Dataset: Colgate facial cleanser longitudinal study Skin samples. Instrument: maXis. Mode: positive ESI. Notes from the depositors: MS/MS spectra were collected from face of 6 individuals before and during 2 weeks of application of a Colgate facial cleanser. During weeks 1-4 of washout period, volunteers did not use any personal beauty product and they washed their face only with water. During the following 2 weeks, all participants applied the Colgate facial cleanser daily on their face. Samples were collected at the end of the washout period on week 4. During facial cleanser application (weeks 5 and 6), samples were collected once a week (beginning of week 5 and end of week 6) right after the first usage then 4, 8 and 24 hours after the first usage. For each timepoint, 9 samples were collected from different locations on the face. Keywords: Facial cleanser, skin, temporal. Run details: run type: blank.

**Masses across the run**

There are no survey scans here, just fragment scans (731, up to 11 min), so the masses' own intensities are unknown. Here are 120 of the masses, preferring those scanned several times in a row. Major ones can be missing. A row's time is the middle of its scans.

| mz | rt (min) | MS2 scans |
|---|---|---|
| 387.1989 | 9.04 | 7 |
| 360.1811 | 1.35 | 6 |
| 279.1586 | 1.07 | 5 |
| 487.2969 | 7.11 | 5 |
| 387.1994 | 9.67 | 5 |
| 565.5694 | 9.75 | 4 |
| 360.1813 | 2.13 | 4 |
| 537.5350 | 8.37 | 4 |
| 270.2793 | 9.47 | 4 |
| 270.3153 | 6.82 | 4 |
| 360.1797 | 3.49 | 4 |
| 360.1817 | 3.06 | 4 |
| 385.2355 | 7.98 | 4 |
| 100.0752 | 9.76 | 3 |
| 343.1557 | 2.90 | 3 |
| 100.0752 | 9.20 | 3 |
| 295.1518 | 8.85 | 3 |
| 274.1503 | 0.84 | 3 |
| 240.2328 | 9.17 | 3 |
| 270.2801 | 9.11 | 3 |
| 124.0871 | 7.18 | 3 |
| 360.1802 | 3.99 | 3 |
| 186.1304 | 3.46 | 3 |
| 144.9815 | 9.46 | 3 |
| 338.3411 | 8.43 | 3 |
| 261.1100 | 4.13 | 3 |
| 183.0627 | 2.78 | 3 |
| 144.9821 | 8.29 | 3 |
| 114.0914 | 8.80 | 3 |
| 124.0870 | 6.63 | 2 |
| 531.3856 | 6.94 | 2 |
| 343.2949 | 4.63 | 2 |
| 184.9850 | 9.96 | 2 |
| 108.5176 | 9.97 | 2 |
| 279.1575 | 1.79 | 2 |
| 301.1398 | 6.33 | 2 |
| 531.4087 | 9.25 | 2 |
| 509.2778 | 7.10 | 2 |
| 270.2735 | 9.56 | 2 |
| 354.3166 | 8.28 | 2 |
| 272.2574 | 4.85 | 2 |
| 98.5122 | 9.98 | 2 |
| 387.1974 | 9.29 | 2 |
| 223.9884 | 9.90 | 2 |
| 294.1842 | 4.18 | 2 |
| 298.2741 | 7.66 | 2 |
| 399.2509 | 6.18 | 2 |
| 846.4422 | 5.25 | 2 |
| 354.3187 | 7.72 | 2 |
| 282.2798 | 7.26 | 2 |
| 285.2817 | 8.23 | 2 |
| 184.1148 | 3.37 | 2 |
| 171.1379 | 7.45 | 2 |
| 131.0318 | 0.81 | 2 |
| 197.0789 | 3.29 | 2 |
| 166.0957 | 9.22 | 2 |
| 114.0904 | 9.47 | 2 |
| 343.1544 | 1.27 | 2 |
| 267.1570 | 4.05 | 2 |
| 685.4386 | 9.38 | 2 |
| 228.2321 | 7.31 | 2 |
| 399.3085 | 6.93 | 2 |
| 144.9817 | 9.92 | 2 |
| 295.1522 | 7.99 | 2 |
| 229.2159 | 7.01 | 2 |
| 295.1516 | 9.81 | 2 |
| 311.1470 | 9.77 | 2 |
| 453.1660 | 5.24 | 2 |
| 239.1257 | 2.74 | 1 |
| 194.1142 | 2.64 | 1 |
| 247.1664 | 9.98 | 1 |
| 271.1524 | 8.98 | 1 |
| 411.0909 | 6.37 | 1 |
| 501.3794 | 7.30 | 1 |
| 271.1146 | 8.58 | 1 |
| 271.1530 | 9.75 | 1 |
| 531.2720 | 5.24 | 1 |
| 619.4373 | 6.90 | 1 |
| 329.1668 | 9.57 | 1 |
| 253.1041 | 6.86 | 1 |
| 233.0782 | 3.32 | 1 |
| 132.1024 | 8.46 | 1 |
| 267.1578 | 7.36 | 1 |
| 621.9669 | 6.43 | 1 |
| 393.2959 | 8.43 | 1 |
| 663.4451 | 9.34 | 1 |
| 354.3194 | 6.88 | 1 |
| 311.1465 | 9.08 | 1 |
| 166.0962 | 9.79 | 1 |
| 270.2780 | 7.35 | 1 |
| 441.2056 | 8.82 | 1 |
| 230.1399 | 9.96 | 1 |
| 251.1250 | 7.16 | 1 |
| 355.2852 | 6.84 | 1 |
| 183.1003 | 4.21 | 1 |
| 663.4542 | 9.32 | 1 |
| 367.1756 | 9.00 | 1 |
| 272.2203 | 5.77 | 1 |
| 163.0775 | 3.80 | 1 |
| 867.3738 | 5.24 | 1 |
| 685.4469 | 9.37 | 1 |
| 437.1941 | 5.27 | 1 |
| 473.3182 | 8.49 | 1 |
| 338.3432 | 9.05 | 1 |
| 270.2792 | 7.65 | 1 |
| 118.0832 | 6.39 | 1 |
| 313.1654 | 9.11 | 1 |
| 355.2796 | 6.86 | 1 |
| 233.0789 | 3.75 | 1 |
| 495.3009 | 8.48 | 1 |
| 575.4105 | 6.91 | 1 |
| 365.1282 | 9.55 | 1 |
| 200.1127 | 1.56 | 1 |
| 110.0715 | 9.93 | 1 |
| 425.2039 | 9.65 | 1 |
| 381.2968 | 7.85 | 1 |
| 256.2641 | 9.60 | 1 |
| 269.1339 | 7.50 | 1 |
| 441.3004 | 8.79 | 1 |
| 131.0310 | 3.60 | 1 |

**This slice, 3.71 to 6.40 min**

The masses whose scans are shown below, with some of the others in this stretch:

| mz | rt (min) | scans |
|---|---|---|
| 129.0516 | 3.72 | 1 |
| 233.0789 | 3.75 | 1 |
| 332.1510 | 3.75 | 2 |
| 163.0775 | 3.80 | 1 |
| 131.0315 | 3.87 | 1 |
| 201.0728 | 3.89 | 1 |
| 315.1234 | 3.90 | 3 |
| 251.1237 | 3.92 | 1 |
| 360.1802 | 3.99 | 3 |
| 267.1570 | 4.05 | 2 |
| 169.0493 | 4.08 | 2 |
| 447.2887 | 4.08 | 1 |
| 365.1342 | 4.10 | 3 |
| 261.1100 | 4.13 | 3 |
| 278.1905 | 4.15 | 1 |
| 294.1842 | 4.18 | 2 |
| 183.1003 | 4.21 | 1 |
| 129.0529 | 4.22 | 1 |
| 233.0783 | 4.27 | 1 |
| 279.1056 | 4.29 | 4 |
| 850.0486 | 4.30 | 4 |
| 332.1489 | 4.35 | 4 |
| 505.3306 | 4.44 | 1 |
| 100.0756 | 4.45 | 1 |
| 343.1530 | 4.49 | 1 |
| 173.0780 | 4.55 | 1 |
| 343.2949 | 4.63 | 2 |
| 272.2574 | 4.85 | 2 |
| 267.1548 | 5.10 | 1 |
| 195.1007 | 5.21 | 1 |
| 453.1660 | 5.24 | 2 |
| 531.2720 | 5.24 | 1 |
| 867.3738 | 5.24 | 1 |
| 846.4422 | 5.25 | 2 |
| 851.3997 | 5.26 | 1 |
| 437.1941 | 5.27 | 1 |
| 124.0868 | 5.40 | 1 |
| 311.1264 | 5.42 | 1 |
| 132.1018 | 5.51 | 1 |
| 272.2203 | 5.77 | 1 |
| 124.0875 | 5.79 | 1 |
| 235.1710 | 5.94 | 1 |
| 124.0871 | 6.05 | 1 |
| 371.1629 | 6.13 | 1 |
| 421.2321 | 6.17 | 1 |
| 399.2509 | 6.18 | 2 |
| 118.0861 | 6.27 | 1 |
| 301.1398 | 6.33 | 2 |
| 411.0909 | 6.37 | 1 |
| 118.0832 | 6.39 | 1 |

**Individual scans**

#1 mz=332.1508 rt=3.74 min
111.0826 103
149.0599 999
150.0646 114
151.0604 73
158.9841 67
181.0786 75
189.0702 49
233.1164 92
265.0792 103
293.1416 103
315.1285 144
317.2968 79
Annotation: Tentative composition C18H22NO5+. Estimated probability 0.77.
Candidates for C18H18O5 [M+NH4]+, with the chance of each: Diethylene glycol dibenzoate, O=C(OCCOCCOC(=O)c1ccccc1)c1ccccc1 18% | other 82%

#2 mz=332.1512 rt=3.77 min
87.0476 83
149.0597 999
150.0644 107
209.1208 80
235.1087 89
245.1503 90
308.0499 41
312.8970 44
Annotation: Tentative composition C18H22NO5+. This scan alone may not settle the call. Estimated probability 0.79.
Candidates for C18H18O5 [M+NH4]+, with the chance of each: Diethylene glycol dibenzoate, O=C(OCCOCCOC(=O)c1ccccc1)c1ccccc1 29% | other 71%

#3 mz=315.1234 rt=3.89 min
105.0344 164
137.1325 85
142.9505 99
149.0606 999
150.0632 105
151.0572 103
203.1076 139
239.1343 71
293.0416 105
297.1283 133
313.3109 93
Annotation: [M+H]+ of C18H18O5, probably Diethylene glycol dibenzoate, O=C(OCCOCCOC(=O)c1ccccc1)c1ccccc1. This scan alone may not settle the call. Estimated probability 0.85.
Candidates for C18H18O5 [M+H]+, with the chance of each: Diethylene glycol dibenzoate, O=C(OCCOCCOC(=O)c1ccccc1)c1ccccc1 85% | other 15%

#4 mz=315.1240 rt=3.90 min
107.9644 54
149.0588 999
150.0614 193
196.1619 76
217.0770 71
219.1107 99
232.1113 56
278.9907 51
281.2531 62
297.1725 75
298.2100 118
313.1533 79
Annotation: Tentative composition C18H19O5+. This scan alone may not settle the call. Estimated probability 0.71.
Candidates for C18H18O5 [M+H]+, with the chance of each: Diethylene glycol dibenzoate, O=C(OCCOCCOC(=O)c1ccccc1)c1ccccc1 24% | other 76%

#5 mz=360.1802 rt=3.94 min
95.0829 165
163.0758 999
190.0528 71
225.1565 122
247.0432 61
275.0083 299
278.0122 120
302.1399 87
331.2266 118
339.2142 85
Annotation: Tentative composition C20H26NO5+. This ion alone may not settle the call. Estimated probability 0.82.

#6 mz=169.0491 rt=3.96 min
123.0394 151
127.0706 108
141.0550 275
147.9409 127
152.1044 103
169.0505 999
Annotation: Precursor loses CO to 141.0550. C8H9O4+; most likely C8H8O4 as [M+H]+. No structure assigned.

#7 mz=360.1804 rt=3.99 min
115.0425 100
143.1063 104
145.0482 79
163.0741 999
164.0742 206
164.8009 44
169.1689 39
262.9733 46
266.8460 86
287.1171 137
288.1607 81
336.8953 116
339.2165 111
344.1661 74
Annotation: Fragments: 288.1607 C17H22NO3+, 163.0741 C10H11O2+, 145.0482 C6H9O4+, 143.1063 C8H15O2+. Tentative composition C20H26NO5+. Estimated probability 0.64.

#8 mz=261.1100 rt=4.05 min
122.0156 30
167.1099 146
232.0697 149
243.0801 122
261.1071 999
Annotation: Tentative composition C13H18NaO4+. This scan alone may not settle the call.

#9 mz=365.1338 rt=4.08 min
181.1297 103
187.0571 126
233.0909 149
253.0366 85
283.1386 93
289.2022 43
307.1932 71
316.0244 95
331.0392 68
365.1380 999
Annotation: Precursor loses C5H8O4 to 233.0909. The ion is C20H22NaO5+. This ion alone may not settle the call.

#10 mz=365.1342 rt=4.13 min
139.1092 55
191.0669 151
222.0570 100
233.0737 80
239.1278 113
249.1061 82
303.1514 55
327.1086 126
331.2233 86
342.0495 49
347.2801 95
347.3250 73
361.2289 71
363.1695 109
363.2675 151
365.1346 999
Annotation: Tentative composition C20H22NaO5+. This ion alone may not settle the call.

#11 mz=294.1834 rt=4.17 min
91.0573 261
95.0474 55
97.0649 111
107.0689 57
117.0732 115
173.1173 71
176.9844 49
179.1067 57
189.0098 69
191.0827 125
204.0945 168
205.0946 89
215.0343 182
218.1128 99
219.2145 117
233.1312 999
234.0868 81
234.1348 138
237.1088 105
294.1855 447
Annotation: Peaks explained: 233.1312 C18H17+, 97.0649 C6H9O+. Tentative composition C20H24NO+. Estimated probability 0.65.

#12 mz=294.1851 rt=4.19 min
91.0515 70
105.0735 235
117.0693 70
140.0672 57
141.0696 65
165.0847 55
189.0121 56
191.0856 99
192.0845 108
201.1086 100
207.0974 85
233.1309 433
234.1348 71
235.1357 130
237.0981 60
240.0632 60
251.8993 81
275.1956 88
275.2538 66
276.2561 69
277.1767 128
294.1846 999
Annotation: The ion is C20H24NO+.

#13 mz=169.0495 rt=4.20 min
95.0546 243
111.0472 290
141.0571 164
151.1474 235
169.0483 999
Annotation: Tentative composition C8H9O4+.

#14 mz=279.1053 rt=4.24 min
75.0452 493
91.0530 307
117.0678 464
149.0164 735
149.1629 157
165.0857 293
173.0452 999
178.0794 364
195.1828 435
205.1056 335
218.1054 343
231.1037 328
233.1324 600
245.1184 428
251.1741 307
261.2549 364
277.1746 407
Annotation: Precursor loses H2S to 245.1184, CH4S to 231.1037, C2H2O3 to 205.1056. Low-mass fragments fit 75.0452 C3H7O2+.

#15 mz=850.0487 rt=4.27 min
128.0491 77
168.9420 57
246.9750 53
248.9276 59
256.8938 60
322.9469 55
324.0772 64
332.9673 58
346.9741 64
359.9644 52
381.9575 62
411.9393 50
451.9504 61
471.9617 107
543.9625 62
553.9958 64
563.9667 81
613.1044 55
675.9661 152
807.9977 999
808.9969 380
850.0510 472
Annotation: Precursor loses C3H6 to 807.9977. Low-mass fragments fit 128.0491 C9H6N+.

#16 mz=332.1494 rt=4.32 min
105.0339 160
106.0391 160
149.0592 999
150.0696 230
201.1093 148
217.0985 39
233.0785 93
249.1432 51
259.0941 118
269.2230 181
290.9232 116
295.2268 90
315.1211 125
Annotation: Fragment formulas: 149.0592 C9H9O2+, 105.0339 C7H5O+. The ion is C18H22NO5+. Estimated probability 0.90.

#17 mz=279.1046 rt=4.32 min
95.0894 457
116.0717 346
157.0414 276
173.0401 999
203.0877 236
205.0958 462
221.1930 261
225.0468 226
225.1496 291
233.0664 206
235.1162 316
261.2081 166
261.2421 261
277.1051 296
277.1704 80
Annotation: Precursor loses CO2 to 235.1162.

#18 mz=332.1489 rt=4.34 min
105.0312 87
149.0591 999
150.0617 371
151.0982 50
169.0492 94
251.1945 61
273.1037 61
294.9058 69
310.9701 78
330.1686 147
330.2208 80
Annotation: Tentative composition C18H22NO5+. This scan alone may not settle the call. Estimated probability 0.88.

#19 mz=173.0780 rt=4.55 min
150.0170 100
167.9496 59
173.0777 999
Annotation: Tentative composition C6H14NaO4+. This scan alone may not settle the call.

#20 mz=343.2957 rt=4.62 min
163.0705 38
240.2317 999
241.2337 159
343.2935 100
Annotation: The ion is C19H39N2O3+. Estimated probability 1.00.

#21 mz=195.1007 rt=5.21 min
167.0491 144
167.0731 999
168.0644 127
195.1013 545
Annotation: Tentative composition C11H15O3+. Some main peaks are unassigned, so the spectrum may be mixed.

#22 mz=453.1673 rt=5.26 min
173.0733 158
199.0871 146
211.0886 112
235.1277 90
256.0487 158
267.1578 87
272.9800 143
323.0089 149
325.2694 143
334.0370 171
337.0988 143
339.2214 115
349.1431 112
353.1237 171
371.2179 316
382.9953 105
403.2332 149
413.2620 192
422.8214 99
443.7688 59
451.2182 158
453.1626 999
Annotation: Tentative composition C24H30KO6+. This ion alone may not settle the call.

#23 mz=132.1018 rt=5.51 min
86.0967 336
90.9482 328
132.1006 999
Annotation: Precursor loses CH2O2 to 86.0967. C6H14NO2+; most likely C6H13NO2 as [M+H]+. No structure assigned. This scan alone may not settle the call. Estimated probability 0.86.
Candidates for C6H13NO2 [M+H]+, with the chance of each: Isoleucine, CCC(C)C(N)C(=O)O 21% | Leucine, CC(C)CC(N)C(=O)O 5% | other 74%

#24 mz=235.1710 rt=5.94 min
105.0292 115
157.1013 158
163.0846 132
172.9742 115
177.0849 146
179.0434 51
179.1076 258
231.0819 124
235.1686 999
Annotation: Precursor loses C4H8 to 179.1076.

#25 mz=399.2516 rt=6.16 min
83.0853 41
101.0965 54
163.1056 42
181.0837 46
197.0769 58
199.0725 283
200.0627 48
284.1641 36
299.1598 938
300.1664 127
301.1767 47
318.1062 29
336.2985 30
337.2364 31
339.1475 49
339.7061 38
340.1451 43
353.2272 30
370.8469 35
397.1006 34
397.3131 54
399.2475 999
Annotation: Peaks explained: 301.1767 C12H30O6P+, 299.1598 C12H28O6P+, 199.0725 C6H16O5P+, 101.0965 C6H13O+. [M+H]+ of C18H39O7P; best candidate, uncertain: Tri(butoxyethyl)phosphate, CCCCOCCOP(=O)(OCCOCCCC)OCCOCCCC. Estimated probability 0.57.
Candidates for C18H39O7P [M+H]+, with the chance of each: Tri(butoxyethyl)phosphate, CCCCOCCOP(=O)(OCCOCCCC)OCCOCCCC 76% | tris[1-(2-methylpropoxy)ethyl] phosphate, CC(C)COC(C)OP(=O)(OC(C)OCC(C)C)OC(C)OCC(C)C 7% | other 17%

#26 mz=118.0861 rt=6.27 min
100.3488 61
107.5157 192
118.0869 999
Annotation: Tentative composition C5H12NO2+. This scan alone may not settle the call.

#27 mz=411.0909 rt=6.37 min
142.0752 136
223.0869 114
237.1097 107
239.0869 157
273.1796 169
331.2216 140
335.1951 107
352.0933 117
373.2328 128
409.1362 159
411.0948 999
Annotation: Tentative composition C20H15F3N2NaO3+. This ion alone may not settle the call.

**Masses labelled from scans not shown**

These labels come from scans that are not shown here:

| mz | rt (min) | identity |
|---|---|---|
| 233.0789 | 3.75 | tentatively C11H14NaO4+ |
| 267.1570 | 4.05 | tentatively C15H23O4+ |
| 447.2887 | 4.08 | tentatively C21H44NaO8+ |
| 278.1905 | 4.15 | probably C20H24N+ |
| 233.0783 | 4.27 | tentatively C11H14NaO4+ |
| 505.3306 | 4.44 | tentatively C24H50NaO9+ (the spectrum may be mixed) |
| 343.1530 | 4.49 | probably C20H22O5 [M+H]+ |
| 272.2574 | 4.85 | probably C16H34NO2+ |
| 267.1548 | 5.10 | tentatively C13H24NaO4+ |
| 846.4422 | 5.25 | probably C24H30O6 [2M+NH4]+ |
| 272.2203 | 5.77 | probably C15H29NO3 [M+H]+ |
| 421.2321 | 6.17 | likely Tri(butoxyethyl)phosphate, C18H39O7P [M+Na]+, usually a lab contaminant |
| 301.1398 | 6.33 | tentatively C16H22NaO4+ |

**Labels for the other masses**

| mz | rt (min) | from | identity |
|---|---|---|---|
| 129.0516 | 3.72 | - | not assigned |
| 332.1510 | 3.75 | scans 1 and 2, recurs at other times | tentatively C18H22NO5+ (perhaps background, or a peak's tail) |
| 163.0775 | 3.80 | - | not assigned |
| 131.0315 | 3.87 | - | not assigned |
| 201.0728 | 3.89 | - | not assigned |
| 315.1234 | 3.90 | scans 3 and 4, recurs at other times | likely Diethylene glycol dibenzoate, C18H18O5 [M+H]+, usually a lab contaminant (perhaps background, or a peak's tail) |
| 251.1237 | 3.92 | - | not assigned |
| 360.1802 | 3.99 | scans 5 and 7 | tentatively C20H26NO5+ |
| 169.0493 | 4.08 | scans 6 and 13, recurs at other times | probably C8H8O4 [M+H]+ (perhaps background, or a peak's tail) |
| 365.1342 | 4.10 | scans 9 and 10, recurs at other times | probably C20H22NaO5+ (perhaps background, or a peak's tail) |
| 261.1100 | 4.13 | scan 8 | tentatively C13H18NaO4+ |
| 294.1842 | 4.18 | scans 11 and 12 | tentatively C20H24NO+ |
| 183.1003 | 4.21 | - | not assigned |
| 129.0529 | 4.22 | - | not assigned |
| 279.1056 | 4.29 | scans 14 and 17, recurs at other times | not assigned (perhaps background, or a peak's tail) |
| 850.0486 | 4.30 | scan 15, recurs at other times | not assigned (perhaps background, or a peak's tail) |
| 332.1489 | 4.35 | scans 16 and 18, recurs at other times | C18H22NO5+ (perhaps background, or a peak's tail) |
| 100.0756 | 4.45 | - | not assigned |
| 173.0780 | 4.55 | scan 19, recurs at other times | tentatively C6H14NaO4+ (perhaps background, or a peak's tail) |
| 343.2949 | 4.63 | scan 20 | C19H39N2O3+ |
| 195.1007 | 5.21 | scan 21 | tentatively C11H15O3+ (the spectrum may be mixed) |
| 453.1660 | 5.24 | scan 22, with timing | probably [M+K]+ of the molecule that gives 846.4422 (C24H30O6) |
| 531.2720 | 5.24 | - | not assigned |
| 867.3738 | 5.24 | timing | probably [2M+K]+ of the molecule that gives 846.4422 (C24H30O6) |
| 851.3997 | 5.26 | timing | probably [2M+Na]+ of the molecule that gives 846.4422 (C24H30O6) |
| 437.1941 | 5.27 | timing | probably [M+Na]+ of the molecule that gives 846.4422 (C24H30O6) |
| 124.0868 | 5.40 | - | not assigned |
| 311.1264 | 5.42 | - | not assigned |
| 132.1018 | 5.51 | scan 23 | probably C6H13NO2 [M+H]+ |
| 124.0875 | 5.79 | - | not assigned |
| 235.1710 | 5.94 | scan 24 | not assigned |
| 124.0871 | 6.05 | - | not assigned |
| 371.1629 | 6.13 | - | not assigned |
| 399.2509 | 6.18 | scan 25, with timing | probably [M+H]+ of the molecule that gives 421.2321 (likely Tri(butoxyethyl)phosphate), usually a lab contaminant |
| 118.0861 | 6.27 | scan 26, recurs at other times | tentatively C5H12NO2+ (perhaps background, or a peak's tail) |
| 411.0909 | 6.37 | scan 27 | tentatively C20H15F3N2NaO3+ |
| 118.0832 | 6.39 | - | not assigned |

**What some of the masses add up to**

- At 5.25 min, 5 masses probably come from one molecule, C24H30O6: 846.4422 [2M+NH4]+, 437.1941 [M+Na]+, 453.1660 [M+K]+, 851.3997 [2M+Na]+ and 867.3738 [2M+K]+.
- At 6.17 min, 2 masses probably come from one molecule, likely Tri(butoxyethyl)phosphate (C18H39O7P), usually a lab contaminant: 421.2321 [M+Na]+ and 399.2509 [M+H]+.